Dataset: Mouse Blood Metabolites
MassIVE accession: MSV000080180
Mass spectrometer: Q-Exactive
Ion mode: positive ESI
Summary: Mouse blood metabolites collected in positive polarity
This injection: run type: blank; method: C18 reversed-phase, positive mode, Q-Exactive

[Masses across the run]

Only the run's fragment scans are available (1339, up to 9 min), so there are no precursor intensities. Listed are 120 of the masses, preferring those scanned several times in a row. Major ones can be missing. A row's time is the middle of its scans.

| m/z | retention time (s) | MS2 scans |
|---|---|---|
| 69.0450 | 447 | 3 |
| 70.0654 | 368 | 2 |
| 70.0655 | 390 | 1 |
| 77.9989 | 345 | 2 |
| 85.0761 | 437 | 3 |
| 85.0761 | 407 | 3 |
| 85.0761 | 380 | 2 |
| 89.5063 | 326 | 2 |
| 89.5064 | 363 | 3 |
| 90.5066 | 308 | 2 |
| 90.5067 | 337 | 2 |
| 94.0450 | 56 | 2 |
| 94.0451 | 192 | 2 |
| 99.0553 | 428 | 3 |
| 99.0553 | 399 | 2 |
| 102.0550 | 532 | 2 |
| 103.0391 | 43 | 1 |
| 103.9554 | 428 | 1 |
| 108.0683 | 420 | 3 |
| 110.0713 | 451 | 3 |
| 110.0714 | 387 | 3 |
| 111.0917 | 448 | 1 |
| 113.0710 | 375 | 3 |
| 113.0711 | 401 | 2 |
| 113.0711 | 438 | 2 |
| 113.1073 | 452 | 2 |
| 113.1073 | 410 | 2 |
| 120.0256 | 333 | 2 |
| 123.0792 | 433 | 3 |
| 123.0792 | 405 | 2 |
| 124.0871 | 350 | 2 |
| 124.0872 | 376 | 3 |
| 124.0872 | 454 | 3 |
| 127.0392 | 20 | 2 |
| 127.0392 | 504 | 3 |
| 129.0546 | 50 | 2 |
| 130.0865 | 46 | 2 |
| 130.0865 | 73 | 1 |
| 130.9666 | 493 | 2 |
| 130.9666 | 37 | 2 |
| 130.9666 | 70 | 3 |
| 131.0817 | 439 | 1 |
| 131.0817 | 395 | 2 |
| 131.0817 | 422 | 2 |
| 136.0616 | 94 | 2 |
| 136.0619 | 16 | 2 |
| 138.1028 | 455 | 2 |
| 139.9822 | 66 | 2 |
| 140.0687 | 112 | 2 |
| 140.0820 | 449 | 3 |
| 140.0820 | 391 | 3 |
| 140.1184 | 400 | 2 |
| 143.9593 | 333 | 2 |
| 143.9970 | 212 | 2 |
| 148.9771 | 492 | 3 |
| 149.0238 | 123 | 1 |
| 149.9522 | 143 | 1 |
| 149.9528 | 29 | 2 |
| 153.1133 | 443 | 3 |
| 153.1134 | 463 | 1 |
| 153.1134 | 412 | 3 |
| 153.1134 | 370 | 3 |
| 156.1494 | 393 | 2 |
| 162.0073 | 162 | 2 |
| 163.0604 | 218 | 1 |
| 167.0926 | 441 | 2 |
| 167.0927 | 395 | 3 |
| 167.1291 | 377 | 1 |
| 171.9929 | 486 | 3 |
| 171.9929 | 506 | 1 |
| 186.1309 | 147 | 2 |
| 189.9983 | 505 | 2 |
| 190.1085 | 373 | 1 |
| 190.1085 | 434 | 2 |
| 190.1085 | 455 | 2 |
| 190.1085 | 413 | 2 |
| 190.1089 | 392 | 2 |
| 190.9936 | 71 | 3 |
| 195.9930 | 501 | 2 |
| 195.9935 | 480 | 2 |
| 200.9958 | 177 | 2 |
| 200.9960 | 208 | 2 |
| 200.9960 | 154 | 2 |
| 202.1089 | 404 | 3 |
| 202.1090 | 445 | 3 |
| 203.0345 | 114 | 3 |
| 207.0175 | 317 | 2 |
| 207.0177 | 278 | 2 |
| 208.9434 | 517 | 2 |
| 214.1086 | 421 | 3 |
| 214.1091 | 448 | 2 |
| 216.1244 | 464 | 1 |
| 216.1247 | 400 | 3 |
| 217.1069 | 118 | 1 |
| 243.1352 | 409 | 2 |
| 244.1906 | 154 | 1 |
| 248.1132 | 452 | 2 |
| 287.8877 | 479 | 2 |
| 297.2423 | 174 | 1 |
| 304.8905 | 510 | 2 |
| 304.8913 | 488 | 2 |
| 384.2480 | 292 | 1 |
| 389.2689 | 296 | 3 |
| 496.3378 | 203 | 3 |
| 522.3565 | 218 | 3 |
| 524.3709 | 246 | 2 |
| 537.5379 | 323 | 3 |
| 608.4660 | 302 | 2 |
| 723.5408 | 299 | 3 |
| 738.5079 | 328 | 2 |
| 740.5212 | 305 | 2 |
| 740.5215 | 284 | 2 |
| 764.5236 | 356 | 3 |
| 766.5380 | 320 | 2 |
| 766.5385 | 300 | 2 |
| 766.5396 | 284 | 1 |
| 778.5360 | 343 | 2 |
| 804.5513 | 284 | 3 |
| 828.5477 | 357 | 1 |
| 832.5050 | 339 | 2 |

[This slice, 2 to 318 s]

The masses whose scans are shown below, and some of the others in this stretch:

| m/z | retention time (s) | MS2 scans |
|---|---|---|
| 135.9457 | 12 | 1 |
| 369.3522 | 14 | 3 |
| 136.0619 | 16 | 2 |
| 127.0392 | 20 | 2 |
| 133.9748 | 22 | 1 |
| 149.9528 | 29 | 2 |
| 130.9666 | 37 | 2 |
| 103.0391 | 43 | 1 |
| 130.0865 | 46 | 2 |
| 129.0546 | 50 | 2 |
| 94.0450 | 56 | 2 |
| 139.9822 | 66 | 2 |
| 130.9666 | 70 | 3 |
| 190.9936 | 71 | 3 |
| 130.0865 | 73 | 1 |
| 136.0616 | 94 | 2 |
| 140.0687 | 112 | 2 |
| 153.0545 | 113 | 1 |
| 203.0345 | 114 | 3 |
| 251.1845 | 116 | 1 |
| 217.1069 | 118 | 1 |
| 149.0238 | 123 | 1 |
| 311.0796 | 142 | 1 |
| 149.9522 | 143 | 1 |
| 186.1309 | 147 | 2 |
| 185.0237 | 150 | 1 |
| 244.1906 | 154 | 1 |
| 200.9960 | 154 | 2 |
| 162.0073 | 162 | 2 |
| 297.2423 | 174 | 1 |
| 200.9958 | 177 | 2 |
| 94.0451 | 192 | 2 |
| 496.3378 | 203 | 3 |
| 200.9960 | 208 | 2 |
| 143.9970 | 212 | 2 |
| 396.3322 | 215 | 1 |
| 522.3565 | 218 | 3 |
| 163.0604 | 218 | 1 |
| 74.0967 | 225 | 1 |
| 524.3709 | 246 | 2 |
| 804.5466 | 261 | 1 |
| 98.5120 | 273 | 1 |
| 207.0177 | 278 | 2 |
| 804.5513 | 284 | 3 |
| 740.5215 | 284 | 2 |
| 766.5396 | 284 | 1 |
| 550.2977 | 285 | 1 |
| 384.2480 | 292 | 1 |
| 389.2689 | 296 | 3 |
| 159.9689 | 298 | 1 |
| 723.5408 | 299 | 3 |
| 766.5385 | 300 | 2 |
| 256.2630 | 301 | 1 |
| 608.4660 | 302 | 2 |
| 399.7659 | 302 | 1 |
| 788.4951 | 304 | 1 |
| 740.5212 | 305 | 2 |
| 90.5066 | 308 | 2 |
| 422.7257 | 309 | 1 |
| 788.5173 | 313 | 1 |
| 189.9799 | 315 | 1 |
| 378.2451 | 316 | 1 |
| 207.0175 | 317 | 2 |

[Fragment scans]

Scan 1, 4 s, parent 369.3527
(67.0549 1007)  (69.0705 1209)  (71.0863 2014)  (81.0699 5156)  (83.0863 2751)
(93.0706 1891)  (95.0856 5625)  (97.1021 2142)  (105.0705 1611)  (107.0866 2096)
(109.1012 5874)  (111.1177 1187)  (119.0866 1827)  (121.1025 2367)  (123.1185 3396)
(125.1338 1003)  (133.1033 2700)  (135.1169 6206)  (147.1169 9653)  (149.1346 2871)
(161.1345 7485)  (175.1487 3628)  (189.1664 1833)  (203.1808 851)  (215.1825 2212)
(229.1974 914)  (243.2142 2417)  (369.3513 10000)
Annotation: [M+H-2H2O]+ of C27H48O2; a weak lead is 5-beta-cholestan-3-beta,6-beta-diol, CC(C)CCCC(C)C1CCC2C3CC(O)C4CC(O)CCC4(C)C3CCC12C or something close to it. Class: Steroids and steroid derivatives.
Peak assignments: m/z 369.3513 C27H45+ precursor; m/z 175.1487 C13H19+; m/z 147.1169 C11H15+; m/z 135.1169 C10H15+; m/z 119.0866 C9H11+; m/z 111.1177 C8H15+; m/z 109.1012 C8H13+; m/z 105.0705 C8H9+; m/z 97.1021 C7H13+; m/z 95.0856 C7H11+; m/z 93.0706 C7H9+; m/z 83.0863 C6H11+; m/z 81.0699 C6H9+; m/z 71.0863 C5H11+; m/z 69.0705 C5H9+; m/z 67.0549 C5H7+

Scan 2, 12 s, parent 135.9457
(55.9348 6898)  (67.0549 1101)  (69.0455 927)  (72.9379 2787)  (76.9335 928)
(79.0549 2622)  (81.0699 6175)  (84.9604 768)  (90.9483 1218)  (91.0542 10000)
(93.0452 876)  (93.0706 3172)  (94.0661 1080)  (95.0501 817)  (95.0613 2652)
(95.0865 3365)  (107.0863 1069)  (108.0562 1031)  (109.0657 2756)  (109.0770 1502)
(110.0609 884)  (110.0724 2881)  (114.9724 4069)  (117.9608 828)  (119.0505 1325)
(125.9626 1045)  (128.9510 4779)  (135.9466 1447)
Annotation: Formula: undetermined. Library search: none.

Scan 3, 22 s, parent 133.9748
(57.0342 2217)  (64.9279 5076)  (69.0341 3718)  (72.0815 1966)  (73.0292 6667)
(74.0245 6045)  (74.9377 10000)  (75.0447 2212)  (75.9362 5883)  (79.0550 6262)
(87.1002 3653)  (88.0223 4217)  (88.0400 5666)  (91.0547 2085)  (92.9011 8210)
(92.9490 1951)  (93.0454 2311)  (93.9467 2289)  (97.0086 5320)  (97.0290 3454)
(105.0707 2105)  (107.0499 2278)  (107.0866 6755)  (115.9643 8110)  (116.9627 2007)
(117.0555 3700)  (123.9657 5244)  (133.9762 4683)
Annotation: Neutral losses: H2O to 115.9643. Formula: undetermined. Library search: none.

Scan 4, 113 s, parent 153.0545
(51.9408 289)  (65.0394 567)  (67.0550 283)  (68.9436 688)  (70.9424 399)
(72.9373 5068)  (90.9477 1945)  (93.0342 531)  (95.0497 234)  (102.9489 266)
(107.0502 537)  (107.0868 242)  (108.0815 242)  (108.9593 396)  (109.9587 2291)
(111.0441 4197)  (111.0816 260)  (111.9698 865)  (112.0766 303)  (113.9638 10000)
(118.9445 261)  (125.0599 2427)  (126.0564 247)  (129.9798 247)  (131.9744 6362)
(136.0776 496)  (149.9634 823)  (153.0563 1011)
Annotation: The ion is C8H9O3+. Some main peaks are unassigned, so the spectrum may be mixed.

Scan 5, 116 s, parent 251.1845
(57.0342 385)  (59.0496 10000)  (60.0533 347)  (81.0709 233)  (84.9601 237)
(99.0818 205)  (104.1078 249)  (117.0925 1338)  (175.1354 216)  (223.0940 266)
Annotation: Tentatively Tetrapropylene glycol, CC(O)COC(C)COC(C)COC(C)CO (C12H26O5, [M+H]+).
Peak assignments: m/z 59.0496 C3H7O+
Possible structures for C12H26O5 [M+H]+ (probability): Tetrapropylene glycol, CC(O)COC(C)COC(C)COC(C)CO (0.52); CC(O)COCC(C)OC(C)COCC(C)O (0.07); 1-[2-[2-(2-hydroxypropoxy)propoxy]propoxy]propan-2-ol, CC(O)COCC(C)OCC(C)OCC(C)O (0.06); 3-[3-[3-(3-hydroxypropoxy)propoxy]propoxy]propan-1-ol, OCCCOCCCOCCCOCCCO (0.04); none of these (0.31)

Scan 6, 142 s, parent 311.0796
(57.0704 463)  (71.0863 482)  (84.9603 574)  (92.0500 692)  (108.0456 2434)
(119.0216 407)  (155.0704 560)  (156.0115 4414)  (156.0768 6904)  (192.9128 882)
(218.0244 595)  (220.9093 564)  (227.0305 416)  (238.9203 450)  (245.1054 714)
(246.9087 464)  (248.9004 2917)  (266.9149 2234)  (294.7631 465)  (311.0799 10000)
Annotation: Tentatively Sulfadimethoxine, COc1cc(NS(=O)(=O)c2ccc(N)cc2)nc(OC)n1 (C12H14N4O4S, [M+H]+). Class: Benzene and substituted derivatives.
Peak assignments: m/z 311.0799 C12H15N4O4S+ precursor; m/z 156.0768 C6H10N3O2+; m/z 156.0115 C6H6NO2S+; m/z 155.0704 C8H11O3+; m/z 92.0500 C6H6N+; m/z 71.0863 C5H11+; m/z 57.0704 C4H9+
Possible structures for C12H14N4O4S [M+H]+ (probability): Sulfadimethoxine, COc1cc(NS(=O)(=O)c2ccc(N)cc2)nc(OC)n1 (0.55); sulphamoprine, COc1cc(OC)nc(NS(=O)(=O)c2ccc(N)cc2)n1 (0.26); Sulfadoxine, COc1ncnc(NS(=O)(=O)c2ccc(N)cc2)c1OC (0.09); none of these (0.10)

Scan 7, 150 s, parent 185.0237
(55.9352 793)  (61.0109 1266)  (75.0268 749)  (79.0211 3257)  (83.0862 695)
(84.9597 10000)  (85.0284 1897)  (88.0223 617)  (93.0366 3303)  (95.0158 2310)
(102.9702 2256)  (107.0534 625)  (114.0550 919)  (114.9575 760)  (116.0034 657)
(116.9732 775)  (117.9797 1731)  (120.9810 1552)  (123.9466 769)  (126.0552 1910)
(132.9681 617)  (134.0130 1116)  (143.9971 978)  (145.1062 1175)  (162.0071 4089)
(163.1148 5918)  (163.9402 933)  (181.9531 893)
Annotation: Formula: undetermined. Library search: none.

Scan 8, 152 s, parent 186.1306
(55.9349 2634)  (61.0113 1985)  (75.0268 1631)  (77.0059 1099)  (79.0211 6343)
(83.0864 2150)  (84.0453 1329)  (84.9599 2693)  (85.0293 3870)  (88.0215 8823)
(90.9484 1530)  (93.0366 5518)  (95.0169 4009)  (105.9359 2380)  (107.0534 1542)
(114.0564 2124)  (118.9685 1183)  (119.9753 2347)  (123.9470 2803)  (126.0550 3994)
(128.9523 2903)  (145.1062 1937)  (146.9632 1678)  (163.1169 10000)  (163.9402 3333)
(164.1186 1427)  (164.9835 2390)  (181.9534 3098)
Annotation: Best ion formula, uncertain: C10H20NS+. Some main peaks are unassigned, so the spectrum may be mixed.

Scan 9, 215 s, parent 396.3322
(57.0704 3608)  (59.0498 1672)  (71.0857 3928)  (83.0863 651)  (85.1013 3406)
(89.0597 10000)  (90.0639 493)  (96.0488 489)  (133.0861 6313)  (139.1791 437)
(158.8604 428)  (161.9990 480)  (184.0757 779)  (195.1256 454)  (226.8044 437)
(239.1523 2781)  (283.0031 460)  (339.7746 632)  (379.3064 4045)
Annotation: [M+NH4]+ of C20H42O6; a weak lead is 2-[2-[2-[2-(2-decoxyethoxy)ethoxy]ethoxy]ethoxy]ethanol, CCCCCCCCCCOCCOCCOCCOCCOCCO or something close to it.
Peak assignments: m/z 379.3064 C20H43O6+ (loss of NH3); m/z 133.0861 C6H13O3+; m/z 89.0597 C4H9O2+; m/z 85.1013 C6H13+; m/z 83.0863 C6H11+; m/z 71.0857 C5H11+; m/z 59.0498 C3H7O+; m/z 57.0704 C4H9+

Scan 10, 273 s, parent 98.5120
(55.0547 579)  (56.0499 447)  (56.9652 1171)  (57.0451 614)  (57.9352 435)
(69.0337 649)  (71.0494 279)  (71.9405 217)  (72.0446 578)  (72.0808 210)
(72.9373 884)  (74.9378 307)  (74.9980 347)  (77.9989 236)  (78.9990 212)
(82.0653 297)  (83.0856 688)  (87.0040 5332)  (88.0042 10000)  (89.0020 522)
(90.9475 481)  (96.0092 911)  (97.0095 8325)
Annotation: Formula: undetermined. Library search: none.

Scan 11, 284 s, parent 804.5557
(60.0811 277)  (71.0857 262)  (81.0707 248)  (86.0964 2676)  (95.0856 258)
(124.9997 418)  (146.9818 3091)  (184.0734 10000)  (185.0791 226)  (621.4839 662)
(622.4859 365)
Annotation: Best ion formula, uncertain: C44H80NNaO8P+.
Peak assignments: m/z 146.9818 C2H5NaO4P+; m/z 86.0964 C5H12N+

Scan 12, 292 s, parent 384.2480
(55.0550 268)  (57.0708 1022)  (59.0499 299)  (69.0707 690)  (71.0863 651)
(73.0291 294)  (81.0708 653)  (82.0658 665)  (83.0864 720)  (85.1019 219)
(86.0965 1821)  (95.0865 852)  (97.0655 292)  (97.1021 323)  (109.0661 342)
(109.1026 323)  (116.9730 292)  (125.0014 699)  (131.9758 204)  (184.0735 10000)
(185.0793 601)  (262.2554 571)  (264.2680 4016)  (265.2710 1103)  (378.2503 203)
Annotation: By mass alone: 95.0865 C7H11+, 86.0965 C5H12N+, 83.0864 C6H11+, 82.0658 C5H8N+, 81.0708 C6H9+, 71.0863 C5H11+, 69.0707 C5H9+, 57.0708 C4H9+. Formula: undetermined. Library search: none.

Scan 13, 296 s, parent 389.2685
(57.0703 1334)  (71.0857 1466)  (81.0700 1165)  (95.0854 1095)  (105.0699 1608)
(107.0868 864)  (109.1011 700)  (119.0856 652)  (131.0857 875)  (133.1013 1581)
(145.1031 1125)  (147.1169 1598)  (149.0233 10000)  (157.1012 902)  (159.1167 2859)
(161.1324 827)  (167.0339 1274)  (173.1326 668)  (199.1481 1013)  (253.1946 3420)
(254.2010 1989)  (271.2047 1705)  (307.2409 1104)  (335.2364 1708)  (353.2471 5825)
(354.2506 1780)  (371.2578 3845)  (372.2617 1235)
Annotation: The ion is C24H37O4+. Class: Steroids and steroid derivatives.
Peak assignments: m/z 371.2578 C24H35O3+ (loss of H2O); m/z 353.2471 C24H33O2+ (loss of 2 H2O); m/z 335.2364 C24H31O+ (loss of 3 H2O); m/z 307.2409 C23H31+; m/z 271.2047 C19H27O+; m/z 253.1946 C19H25+; m/z 199.1481 C15H19+; m/z 173.1326 C13H17+; m/z 167.0339 C8H7O4+; m/z 161.1324 C12H17+; m/z 159.1167 C12H15+; m/z 157.1012 C12H13+; m/z 149.0233 C8H5O3+; m/z 147.1169 C11H15+; m/z 133.1013 C10H13+; m/z 131.0857 C10H11+; m/z 119.0856 C9H11+; m/z 109.1011 C8H13+; m/z 105.0699 C8H9+; m/z 95.0854 C7H11+; m/z 81.0700 C6H9+; m/z 71.0857 C5H11+; m/z 57.0703 C4H9+

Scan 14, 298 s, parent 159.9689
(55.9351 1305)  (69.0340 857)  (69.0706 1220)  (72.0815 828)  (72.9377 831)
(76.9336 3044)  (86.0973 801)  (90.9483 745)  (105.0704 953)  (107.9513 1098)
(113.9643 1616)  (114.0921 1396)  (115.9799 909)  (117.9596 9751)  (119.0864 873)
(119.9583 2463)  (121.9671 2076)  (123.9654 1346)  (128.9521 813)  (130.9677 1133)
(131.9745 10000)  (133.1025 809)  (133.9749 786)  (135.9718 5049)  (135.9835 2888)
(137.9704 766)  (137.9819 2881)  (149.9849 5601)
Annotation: Reads as inorganic or metal-containing ion.

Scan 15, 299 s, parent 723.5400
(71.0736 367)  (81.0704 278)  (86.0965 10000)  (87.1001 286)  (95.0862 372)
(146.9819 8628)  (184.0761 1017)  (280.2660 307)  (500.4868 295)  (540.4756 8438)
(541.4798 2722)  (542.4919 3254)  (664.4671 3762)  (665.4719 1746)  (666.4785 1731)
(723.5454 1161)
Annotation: Ion C39H77N2NaO6P+, likely [M+Na]+ of C39H77N2O6P; structure open. Class: Sphingolipids.
Peak assignments: m/z 723.5454 C39H77N2NaO6P+ precursor; m/z 664.4671 C36H68NNaO6P+ (loss of C3H9N); m/z 184.0761 C12H10NO+; m/z 146.9819 C2H5NaO4P+; m/z 86.0965 C5H12N+

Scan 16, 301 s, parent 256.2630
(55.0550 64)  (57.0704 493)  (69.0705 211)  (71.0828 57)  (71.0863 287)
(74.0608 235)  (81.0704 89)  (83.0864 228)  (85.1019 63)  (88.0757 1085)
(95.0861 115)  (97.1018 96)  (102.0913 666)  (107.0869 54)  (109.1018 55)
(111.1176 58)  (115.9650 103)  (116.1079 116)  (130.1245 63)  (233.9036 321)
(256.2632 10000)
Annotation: Neutral formula C16H33NO ([M+H]+); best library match Palmitamide, SMILES CCCCCCCCCCCCCCCC(N)=O. In shorthand, FA 16:0 amide. Chain, branch and double-bond positions are not determined.
Peak assignments: m/z 256.2632 C16H34NO+ precursor; m/z 116.1079 C6H14NO+; m/z 109.1018 C8H13+; m/z 102.0913 C5H12NO+; m/z 97.1018 C7H13+; m/z 95.0861 C7H11+; m/z 88.0757 C4H10NO+; m/z 85.1019 C6H13+; m/z 83.0864 C6H11+; m/z 81.0704 C6H9+; m/z 74.0608 C3H8NO+; m/z 71.0863 C5H11+; m/z 69.0705 C5H9+; m/z 57.0704 C4H9+; m/z 55.0550 C4H7+

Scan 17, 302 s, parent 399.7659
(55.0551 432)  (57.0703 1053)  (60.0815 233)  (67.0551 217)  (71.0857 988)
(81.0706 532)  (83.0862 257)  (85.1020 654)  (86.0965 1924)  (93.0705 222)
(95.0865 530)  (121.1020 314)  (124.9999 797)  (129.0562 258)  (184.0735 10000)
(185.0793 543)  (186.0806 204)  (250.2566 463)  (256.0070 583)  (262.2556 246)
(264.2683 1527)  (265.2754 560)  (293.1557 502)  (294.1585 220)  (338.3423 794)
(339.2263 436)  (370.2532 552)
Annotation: By mass alone: 95.0865 C7H11+, 86.0965 C5H12N+, 85.1020 C6H13+, 81.0706 C6H9+, 71.0857 C5H11+, 57.0703 C4H9+. Formula: undetermined. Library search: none.

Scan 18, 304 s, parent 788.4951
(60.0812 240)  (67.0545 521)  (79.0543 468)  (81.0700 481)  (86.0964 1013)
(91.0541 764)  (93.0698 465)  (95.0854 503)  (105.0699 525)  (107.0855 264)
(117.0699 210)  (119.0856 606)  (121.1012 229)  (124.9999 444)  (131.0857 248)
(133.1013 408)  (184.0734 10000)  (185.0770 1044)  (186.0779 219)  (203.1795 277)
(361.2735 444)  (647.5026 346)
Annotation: By mass alone: 119.0856 C9H11+, 105.0699 C8H9+, 95.0854 C7H11+, 91.0541 C7H7+, 86.0964 C5H12N+, 67.0545 C5H7+. Formula: undetermined. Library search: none.

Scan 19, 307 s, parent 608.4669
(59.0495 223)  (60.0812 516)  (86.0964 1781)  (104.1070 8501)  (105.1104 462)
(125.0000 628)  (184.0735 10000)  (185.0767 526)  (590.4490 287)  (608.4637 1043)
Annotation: Fragments are those of a lysophosphatidylcholine. Mass fits LPC 24:0, C32H66NO7P, as [M+H]+.
Peak assignments: m/z 608.4637 C32H67NO7P+ precursor; m/z 184.0735 C5H15NO4P+; m/z 125.0000 C2H6O4P+; m/z 104.1070 C5H14NO+; m/z 86.0964 C5H12N+; m/z 60.0812 C3H10N+

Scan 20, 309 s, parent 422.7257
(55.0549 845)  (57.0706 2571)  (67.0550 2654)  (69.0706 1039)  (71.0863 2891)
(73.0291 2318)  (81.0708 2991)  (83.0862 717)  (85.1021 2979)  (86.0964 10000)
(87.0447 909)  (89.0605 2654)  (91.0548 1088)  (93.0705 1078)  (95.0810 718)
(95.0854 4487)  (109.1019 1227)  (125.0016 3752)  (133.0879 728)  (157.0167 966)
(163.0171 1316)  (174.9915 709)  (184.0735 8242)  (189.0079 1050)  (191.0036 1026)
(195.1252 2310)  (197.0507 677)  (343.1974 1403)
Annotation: By mass alone: 109.1019 C8H13+, 95.0854 C7H11+, 93.0705 C7H9+, 91.0548 C7H7+, 89.0605 C4H9O2+, 87.0447 C4H7O2+, 86.0964 C5H12N+, 85.1021 C6H13+, 83.0862 C6H11+, 81.0708 C6H9+, 73.0291 C3H5O2+, 71.0863 C5H11+, 69.0706 C5H9+, 67.0550 C5H7+, 57.0706 C4H9+, 55.0549 C4H7+. Commonly read as 89.0605 (polyethylene glycol unit), though other structures fit. Formula: undetermined. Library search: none.

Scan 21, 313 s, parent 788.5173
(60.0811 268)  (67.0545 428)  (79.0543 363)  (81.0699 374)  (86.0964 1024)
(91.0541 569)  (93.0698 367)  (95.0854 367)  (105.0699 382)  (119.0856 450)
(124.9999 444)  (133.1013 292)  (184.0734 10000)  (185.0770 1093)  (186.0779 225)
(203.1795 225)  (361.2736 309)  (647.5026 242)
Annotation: Best ion formula, uncertain: C43H76NNaO8P+. This ion alone may not settle the call.
Peak assignments: m/z 119.0856 C9H11+; m/z 91.0541 C7H7+; m/z 86.0964 C5H12N+; m/z 67.0545 C5H7+

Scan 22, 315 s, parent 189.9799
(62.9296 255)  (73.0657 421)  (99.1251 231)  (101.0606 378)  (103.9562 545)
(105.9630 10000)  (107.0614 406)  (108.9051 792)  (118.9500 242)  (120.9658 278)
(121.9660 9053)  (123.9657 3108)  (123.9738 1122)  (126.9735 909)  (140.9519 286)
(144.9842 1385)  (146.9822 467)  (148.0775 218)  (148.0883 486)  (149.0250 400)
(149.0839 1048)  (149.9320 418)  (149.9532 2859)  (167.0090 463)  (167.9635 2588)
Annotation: Reads as inorganic or metal-containing ion.

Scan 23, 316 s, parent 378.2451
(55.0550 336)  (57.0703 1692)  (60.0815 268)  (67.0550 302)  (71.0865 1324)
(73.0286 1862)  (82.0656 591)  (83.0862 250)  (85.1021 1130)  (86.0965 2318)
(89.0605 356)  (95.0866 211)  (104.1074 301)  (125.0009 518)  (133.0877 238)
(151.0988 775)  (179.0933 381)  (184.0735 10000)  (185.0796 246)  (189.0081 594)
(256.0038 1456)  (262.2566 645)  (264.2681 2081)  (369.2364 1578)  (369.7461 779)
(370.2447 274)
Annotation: By mass alone: 86.0965 C5H12N+, 85.1021 C6H13+, 82.0656 C5H8N+, 73.0286 C3H5O2+, 71.0865 C5H11+, 57.0703 C4H9+. Formula: undetermined. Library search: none.

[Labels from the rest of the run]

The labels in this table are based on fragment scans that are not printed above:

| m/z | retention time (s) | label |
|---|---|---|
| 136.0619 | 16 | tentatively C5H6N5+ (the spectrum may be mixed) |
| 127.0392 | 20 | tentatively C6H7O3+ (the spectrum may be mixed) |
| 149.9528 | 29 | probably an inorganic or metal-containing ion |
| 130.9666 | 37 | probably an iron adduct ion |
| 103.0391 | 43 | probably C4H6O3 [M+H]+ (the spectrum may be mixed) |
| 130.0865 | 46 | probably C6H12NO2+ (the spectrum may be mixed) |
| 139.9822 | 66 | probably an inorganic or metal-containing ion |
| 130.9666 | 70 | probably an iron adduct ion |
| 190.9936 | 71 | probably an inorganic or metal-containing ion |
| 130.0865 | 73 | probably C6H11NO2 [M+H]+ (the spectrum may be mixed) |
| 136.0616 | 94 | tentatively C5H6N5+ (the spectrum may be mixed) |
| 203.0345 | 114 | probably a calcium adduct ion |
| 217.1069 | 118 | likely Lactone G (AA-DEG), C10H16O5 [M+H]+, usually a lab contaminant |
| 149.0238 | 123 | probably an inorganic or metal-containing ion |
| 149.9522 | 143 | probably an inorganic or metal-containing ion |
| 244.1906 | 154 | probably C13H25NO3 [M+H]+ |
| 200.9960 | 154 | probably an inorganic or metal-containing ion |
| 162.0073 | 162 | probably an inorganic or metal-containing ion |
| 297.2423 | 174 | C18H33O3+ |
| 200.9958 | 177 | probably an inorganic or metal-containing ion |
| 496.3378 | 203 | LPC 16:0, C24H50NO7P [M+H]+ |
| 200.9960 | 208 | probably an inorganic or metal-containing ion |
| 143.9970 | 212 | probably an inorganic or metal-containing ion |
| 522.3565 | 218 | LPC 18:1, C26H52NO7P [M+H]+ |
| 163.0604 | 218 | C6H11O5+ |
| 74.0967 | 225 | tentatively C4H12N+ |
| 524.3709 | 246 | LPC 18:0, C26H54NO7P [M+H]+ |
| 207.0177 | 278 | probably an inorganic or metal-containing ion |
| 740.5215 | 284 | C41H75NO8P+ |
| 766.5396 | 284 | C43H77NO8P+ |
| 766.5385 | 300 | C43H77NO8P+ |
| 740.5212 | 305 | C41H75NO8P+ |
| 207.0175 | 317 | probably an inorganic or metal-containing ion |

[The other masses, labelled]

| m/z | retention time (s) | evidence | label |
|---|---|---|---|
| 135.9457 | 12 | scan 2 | no label |
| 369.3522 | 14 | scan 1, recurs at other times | tentatively 5-beta-cholestan-3-beta,6-beta-diol or an isomer, C27H48O2 [M+H-2H2O]+ (perhaps background, or a peak's tail) |
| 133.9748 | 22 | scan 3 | no label |
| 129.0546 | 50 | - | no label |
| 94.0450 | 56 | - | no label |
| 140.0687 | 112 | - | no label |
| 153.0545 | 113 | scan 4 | probably C8H9O3+ (the spectrum may be mixed) |
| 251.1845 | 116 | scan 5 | tentatively Tetrapropylene glycol, C12H26O5 [M+H]+, usually a lab contaminant |
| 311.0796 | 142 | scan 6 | tentatively Sulfadimethoxine, C12H14N4O4S [M+H]+, often an added standard |
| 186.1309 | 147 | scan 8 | tentatively C10H20NS+ (the spectrum may be mixed) |
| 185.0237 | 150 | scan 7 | no label |
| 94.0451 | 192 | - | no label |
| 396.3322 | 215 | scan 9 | tentatively 2-[2-[2-[2-(2-decoxyethoxy)ethoxy]ethoxy]ethoxy]ethanol or an isomer, C20H42O6 [M+NH4]+, usually a lab contaminant |
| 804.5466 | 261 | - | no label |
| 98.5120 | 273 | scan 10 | no label |
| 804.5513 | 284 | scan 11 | tentatively C44H80NNaO8P+ |
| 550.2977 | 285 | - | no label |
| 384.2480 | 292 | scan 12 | no label |
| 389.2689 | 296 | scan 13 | C24H37O4+ |
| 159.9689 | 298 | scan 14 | probably an inorganic or metal-containing ion |
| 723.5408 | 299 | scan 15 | probably C39H77N2O6P [M+Na]+ |
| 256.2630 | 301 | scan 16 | putatively Palmitamide or an isomer, C16H33NO [M+H]+, usually a lab contaminant |
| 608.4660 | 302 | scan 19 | LPC 24:0, C32H66NO7P [M+H]+ |
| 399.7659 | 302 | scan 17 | no label |
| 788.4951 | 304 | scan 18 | no label |
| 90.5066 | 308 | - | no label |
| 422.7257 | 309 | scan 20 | no label |
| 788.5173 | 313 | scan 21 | tentatively C43H76NNaO8P+ |
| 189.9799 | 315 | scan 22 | probably an inorganic or metal-containing ion |
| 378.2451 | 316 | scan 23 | no label |